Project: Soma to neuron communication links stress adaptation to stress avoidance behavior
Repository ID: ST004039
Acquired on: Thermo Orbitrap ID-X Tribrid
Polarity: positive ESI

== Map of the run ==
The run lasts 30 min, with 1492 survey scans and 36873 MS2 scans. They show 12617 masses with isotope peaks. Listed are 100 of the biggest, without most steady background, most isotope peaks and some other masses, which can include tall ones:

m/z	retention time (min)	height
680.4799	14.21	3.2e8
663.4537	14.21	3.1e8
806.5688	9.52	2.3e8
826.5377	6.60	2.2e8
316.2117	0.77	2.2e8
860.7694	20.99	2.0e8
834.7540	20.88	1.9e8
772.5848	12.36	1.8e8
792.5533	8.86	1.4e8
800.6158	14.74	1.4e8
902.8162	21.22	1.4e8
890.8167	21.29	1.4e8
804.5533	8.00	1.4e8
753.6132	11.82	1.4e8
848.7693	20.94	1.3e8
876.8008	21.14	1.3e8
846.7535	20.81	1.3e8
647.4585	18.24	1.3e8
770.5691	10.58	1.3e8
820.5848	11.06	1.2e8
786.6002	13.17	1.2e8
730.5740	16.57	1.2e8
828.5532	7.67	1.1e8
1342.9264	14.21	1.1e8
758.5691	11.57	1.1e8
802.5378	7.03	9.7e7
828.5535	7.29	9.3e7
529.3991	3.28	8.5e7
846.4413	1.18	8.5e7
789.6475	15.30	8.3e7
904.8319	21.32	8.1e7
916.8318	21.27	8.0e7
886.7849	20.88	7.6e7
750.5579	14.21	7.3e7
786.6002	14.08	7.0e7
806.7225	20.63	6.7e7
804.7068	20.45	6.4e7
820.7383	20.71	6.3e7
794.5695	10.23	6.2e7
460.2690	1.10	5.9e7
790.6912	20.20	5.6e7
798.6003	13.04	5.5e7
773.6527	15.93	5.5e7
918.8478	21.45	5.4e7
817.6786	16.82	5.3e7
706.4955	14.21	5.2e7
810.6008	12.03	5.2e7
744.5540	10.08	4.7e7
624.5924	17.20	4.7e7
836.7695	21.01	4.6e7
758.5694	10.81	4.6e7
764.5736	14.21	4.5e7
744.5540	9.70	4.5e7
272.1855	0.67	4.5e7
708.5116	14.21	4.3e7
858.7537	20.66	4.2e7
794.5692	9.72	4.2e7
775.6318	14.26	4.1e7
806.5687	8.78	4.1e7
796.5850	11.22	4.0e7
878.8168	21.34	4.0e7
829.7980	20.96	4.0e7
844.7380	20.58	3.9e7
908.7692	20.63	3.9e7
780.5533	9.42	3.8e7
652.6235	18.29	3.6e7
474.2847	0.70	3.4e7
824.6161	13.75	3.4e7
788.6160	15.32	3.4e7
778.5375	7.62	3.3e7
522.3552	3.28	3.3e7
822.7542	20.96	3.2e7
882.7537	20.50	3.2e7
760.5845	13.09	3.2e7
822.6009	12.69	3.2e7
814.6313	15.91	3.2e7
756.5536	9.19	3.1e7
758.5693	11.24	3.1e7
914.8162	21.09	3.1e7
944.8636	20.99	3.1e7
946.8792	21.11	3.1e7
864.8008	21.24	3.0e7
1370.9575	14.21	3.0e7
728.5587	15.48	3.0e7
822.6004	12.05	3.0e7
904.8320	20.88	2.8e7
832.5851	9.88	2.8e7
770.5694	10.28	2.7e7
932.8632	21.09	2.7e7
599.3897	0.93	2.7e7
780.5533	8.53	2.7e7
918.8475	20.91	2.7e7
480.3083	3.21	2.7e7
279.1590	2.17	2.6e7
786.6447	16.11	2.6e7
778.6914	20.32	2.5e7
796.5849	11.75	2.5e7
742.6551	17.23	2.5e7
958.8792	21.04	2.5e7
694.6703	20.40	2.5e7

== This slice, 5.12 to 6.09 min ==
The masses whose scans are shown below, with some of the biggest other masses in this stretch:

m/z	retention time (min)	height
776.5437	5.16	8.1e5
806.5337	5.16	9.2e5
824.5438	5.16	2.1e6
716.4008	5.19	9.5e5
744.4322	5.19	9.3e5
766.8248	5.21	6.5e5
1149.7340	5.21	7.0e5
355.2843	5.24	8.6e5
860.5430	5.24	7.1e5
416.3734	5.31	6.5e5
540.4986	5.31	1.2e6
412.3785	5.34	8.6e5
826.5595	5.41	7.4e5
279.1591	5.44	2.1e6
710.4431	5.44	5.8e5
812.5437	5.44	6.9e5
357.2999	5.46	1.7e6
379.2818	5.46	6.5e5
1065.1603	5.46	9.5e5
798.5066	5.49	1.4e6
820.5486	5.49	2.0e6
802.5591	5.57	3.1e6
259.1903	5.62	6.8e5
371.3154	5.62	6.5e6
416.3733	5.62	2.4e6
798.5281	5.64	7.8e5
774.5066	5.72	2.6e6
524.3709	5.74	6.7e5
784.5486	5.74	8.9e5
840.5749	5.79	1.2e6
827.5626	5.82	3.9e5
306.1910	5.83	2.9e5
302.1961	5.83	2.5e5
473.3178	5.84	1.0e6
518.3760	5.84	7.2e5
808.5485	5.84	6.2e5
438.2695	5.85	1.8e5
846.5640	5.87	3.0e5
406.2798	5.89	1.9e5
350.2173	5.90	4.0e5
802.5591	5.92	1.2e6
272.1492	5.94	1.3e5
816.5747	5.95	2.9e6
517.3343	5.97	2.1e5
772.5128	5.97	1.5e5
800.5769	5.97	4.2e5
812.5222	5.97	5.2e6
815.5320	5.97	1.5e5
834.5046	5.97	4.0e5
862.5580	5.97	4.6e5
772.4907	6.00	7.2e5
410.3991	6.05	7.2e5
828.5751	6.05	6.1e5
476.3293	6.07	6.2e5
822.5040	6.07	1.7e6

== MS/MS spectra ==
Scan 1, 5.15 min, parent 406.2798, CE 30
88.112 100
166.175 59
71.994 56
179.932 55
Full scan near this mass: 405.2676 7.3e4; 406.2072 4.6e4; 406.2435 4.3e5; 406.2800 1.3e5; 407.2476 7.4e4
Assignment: Tentative composition C20H40NO7+. A better scan would help confirm this. Much of the strong signal is not assigned to this ion. The spectrum may be mixed.

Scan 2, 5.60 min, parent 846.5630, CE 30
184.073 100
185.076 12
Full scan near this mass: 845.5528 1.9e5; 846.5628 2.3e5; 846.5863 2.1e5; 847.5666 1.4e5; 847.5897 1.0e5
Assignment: Tentatively the lipid PC 40:7;O2 (C48H82NO10P, [M+H-H2O]+).
Peak formulas, by exact mass:
184.073 = C5H15NO4P+

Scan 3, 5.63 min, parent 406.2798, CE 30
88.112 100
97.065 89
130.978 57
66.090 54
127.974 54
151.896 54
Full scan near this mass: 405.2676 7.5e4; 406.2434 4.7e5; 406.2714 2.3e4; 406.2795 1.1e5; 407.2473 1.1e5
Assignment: Tentative composition C20H40NO7+. This ion alone may not settle the call. The spectrum may be mixed.
Peak formulas, by exact mass:
88.112 = C5H14N+
97.065 = C6H9O+
127.974 = C4O5+•

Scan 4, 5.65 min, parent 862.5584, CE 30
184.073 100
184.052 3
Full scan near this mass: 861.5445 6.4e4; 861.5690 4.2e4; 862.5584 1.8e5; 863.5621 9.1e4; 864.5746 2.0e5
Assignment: Tentative composition C48H81NO10P+. Class: Glycerophospholipids.
Candidates for C48H80NO10P [M+H]+, with the chance of each:
0.04 CCCCCC=CCC=CCC=CC=CC(=O)CCCC(=O)OC(COC(=O)CCCCCCCCc1oc(CCCCC)c(C)c1C)COP(=O)([O-])OCC[N+](C)(C)C
0.04 CCCCCC=CCC=CCC=CC=CC(=O)CCCC(=O)OC(COC(=O)CCCCCCCCCCc1oc(CCC)c(C)c1C)COP(=O)([O-])OCC[N+](C)(C)C
0.03 CCC=CC(O)CC=CC=CCC=CCC=CCCCC(=O)OC(COC(=O)CCCCCCCCc1oc(CCCCC)c(C)c1C)COP(=O)([O-])OCC[N+](C)(C)C
0.03 CCCCCC=CCC=CCC=CC=CC(=O)CCCC(=O)OCC(COP(=O)([O-])OCC[N+](C)(C)C)OC(=O)CCCCCCCCc1oc(CCCCC)c(C)c1C
0.86 something else
Peak formulas, by exact mass:
184.073 = C5H15NO4P+

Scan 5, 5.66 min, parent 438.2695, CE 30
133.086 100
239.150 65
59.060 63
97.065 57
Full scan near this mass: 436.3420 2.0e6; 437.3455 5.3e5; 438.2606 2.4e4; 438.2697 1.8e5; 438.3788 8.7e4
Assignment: Tentative composition C20H40NO9+. This ion alone may not settle the call. The spectrum may be mixed.
Peak formulas, by exact mass:
97.065 = C6H9O+
133.086 = C6H13O3+

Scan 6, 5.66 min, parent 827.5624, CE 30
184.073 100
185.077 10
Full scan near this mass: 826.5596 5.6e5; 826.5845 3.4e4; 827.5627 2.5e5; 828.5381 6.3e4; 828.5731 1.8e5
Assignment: Tentative composition C45H81NO10P+. Class: Glycerophospholipids. The selected precursor is its M+1 isotope peak.

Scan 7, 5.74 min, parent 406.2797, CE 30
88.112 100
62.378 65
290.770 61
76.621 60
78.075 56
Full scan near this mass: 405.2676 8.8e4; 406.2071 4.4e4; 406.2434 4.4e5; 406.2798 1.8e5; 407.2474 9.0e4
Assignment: Tentative composition C20H40NO7+. A better scan would help confirm this. Much of the strong signal is not assigned to this ion. The spectrum may be mixed.

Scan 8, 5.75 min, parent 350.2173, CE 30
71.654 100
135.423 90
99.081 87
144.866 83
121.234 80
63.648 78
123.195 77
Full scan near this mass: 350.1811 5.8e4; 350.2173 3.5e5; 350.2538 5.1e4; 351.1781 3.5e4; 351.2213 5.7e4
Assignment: Tentative composition C16H32NO7+. This ion alone may not settle the call. Much of the strong signal is not assigned to this ion.

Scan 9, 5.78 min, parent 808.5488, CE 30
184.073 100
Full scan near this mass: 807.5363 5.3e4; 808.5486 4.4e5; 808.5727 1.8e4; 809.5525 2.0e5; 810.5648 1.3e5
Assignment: Tentative composition C45H79NO9P+.
Peak formulas, by exact mass:
184.073 = C5H15NO4P+

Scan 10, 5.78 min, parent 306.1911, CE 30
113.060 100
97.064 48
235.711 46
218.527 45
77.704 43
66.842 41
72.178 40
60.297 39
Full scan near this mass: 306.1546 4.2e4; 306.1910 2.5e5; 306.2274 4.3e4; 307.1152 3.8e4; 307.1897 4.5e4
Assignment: Tentative composition C14H28NO6+. A better scan would help confirm this. Much of the strong signal is not assigned to this ion.

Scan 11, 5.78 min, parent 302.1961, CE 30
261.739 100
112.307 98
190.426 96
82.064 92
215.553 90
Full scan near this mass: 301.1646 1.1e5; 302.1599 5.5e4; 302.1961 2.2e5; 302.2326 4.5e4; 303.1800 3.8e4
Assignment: Tentative composition C15H28NO5+. A better scan would help confirm this. Much of the strong signal is not assigned to this ion.

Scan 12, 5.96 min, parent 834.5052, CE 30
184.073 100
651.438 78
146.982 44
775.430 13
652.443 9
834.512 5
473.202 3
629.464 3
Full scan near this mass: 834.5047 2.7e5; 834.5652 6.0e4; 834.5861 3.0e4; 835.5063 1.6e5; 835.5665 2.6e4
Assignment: Ion formula C47H74NNaO8P+; adduct and structure open. Class: Glycerophospholipids.
Peak formulas, by exact mass:
146.982 = C2H5NaO4P+
775.430 = C44H65NaO8P+ loss of C3H9N
834.512 = C47H74NNaO8P+ precursor

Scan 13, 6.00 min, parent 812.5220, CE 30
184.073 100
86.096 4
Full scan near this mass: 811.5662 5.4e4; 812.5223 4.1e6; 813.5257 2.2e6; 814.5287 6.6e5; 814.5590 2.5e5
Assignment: Tentative composition C47H75NO8P+.
Peak formulas, by exact mass:
86.096 = C5H12N+
184.073 = C5H15NO4P+

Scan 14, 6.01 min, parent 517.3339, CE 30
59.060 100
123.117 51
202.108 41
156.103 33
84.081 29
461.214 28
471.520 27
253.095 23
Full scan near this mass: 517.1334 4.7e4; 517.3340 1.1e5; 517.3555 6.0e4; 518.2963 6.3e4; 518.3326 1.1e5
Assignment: Small ions: 84.081 C5H10N+, 59.060 C2H7N2+. No confident formula. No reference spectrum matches. The spectrum may be mixed.

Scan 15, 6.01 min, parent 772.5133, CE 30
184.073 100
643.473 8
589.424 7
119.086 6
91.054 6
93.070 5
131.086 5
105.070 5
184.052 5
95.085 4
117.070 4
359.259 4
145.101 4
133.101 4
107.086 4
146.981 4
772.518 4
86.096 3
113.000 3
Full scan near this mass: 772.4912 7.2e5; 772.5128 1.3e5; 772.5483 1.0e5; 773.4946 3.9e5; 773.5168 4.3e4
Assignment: Tentatively the lipid PS 35:3 (C41H74NO10P, [M+H]+). The spectrum may be mixed.
Peak formulas, by exact mass:
91.054 = C7H7+
93.070 = C7H9+
95.085 = C7H11+
105.070 = C8H9+
117.070 = C9H9+
119.086 = C9H11+
131.086 = C10H11+
145.101 = C11H13+
184.073 = C5H15NO4P+
589.424 = C39H57O4+
772.518 = C41H75NO10P+ precursor

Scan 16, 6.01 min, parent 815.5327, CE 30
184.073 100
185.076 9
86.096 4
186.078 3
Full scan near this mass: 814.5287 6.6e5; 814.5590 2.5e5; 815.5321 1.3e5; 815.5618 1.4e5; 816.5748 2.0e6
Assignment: Tentative composition C46H76N2O8P+. This ion alone may not settle the call. The spectrum may be mixed.
Peak formulas, by exact mass:
86.096 = C5H12N+
184.073 = C5H15NO4P+

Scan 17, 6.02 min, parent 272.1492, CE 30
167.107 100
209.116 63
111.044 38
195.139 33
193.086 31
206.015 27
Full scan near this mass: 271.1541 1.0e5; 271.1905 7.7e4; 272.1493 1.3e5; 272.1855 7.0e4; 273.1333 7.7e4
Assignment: Tentative composition C13H22NO5+. A better scan would help confirm this.
Peak formulas, by exact mass:
111.044 = C6H7O2+
167.107 = C10H15O2+
193.086 = C11H13O3+
209.116 = C12H17O3+ loss of CH5NO2

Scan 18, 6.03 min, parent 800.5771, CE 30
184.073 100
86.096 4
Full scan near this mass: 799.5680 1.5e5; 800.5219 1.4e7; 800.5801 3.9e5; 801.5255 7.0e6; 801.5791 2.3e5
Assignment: Tentative composition C44H83NO9P+. Class: Glycerophospholipids. The spectrum may be mixed.
Peak formulas, by exact mass:
184.073 = C5H15NO4P+

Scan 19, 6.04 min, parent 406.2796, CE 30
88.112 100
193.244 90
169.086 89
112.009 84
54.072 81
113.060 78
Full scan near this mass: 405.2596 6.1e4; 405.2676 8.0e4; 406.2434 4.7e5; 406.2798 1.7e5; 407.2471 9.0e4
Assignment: Tentative composition C20H40NO7+. A better scan would help confirm this. The spectrum may be mixed.
Peak formulas, by exact mass:
88.112 = C5H14N+
113.060 = C6H9O2+
169.086 = C9H13O3+

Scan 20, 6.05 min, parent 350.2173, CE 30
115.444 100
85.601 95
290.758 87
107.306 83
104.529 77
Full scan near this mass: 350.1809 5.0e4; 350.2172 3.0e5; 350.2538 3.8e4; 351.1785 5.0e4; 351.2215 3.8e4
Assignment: Ion formula C16H32NO7+; adduct and structure open. A better scan would help confirm this. Much of the strong signal is not assigned to this ion.

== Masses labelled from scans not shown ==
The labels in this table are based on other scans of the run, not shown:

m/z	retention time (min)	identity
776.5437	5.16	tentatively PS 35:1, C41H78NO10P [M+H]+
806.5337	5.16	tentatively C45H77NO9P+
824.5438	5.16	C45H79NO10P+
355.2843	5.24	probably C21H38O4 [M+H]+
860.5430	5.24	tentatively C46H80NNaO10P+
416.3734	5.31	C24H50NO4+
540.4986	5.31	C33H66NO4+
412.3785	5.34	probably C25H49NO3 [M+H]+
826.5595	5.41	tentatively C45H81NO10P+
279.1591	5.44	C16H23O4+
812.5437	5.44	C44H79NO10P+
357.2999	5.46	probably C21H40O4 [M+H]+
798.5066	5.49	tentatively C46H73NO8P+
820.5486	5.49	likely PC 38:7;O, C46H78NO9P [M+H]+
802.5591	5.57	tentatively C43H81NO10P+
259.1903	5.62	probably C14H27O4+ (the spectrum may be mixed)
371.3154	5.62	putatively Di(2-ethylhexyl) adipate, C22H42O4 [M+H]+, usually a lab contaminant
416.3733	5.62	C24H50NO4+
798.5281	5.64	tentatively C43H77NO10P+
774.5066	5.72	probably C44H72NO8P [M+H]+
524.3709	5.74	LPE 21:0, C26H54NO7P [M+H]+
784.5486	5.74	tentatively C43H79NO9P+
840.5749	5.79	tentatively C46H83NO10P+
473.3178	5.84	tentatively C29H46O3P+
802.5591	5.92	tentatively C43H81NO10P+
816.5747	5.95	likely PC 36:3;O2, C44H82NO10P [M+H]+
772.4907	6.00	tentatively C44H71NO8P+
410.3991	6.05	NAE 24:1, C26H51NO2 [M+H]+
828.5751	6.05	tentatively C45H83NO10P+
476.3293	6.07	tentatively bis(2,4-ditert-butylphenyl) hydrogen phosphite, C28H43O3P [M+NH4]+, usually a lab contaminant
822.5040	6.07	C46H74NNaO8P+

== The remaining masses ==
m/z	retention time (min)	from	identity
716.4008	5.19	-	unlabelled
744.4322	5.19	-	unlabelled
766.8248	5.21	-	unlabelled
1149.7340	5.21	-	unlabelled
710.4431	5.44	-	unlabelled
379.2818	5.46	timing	probably [M+Na]+ of the molecule that gives 357.2999 (C21H40O4)
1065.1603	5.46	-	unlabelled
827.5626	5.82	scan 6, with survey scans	probably an isotope peak of 826.5594
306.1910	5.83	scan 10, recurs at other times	tentatively C14H28NO6+ (the spectrum may be mixed) (perhaps background, or a peak's tail)
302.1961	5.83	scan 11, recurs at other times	tentatively C15H28NO5+ (the spectrum may be mixed) (perhaps background, or a peak's tail)
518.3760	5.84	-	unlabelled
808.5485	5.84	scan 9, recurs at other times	tentatively C45H79NO9P+ (perhaps background, or a peak's tail)
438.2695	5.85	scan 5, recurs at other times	tentatively C20H40NO9+ (the spectrum may be mixed) (perhaps background, or a peak's tail)
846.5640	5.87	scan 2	tentatively PC 40:7;O2, C48H82NO10P [M+H-H2O]+
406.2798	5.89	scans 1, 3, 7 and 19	tentatively C20H40NO7+ (the spectrum may be mixed)
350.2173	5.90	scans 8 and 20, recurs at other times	tentatively C16H32NO7+ (the spectrum may be mixed) (perhaps background, or a peak's tail)
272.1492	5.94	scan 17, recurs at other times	tentatively C13H22NO5+ (perhaps background, or a peak's tail)
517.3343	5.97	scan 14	unlabelled
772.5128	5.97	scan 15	tentatively PS 35:3, C41H74NO10P [M+H]+ (the spectrum may be mixed)
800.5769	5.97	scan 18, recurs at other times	tentatively C44H83NO9P+ (the spectrum may be mixed) (perhaps background, or a peak's tail)
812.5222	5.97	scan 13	tentatively C47H75NO8P+
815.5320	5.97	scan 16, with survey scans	probably an isotope peak of 812.5222, and not the ion that its scan alone suggests
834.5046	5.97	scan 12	C47H74NNaO8P+
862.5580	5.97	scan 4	tentatively C48H81NO10P+

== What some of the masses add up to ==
- At 5.46 min, 2 masses probably come from one molecule, C21H40O4: 357.2999 [M+H]+ and 379.2818 [M+Na]+.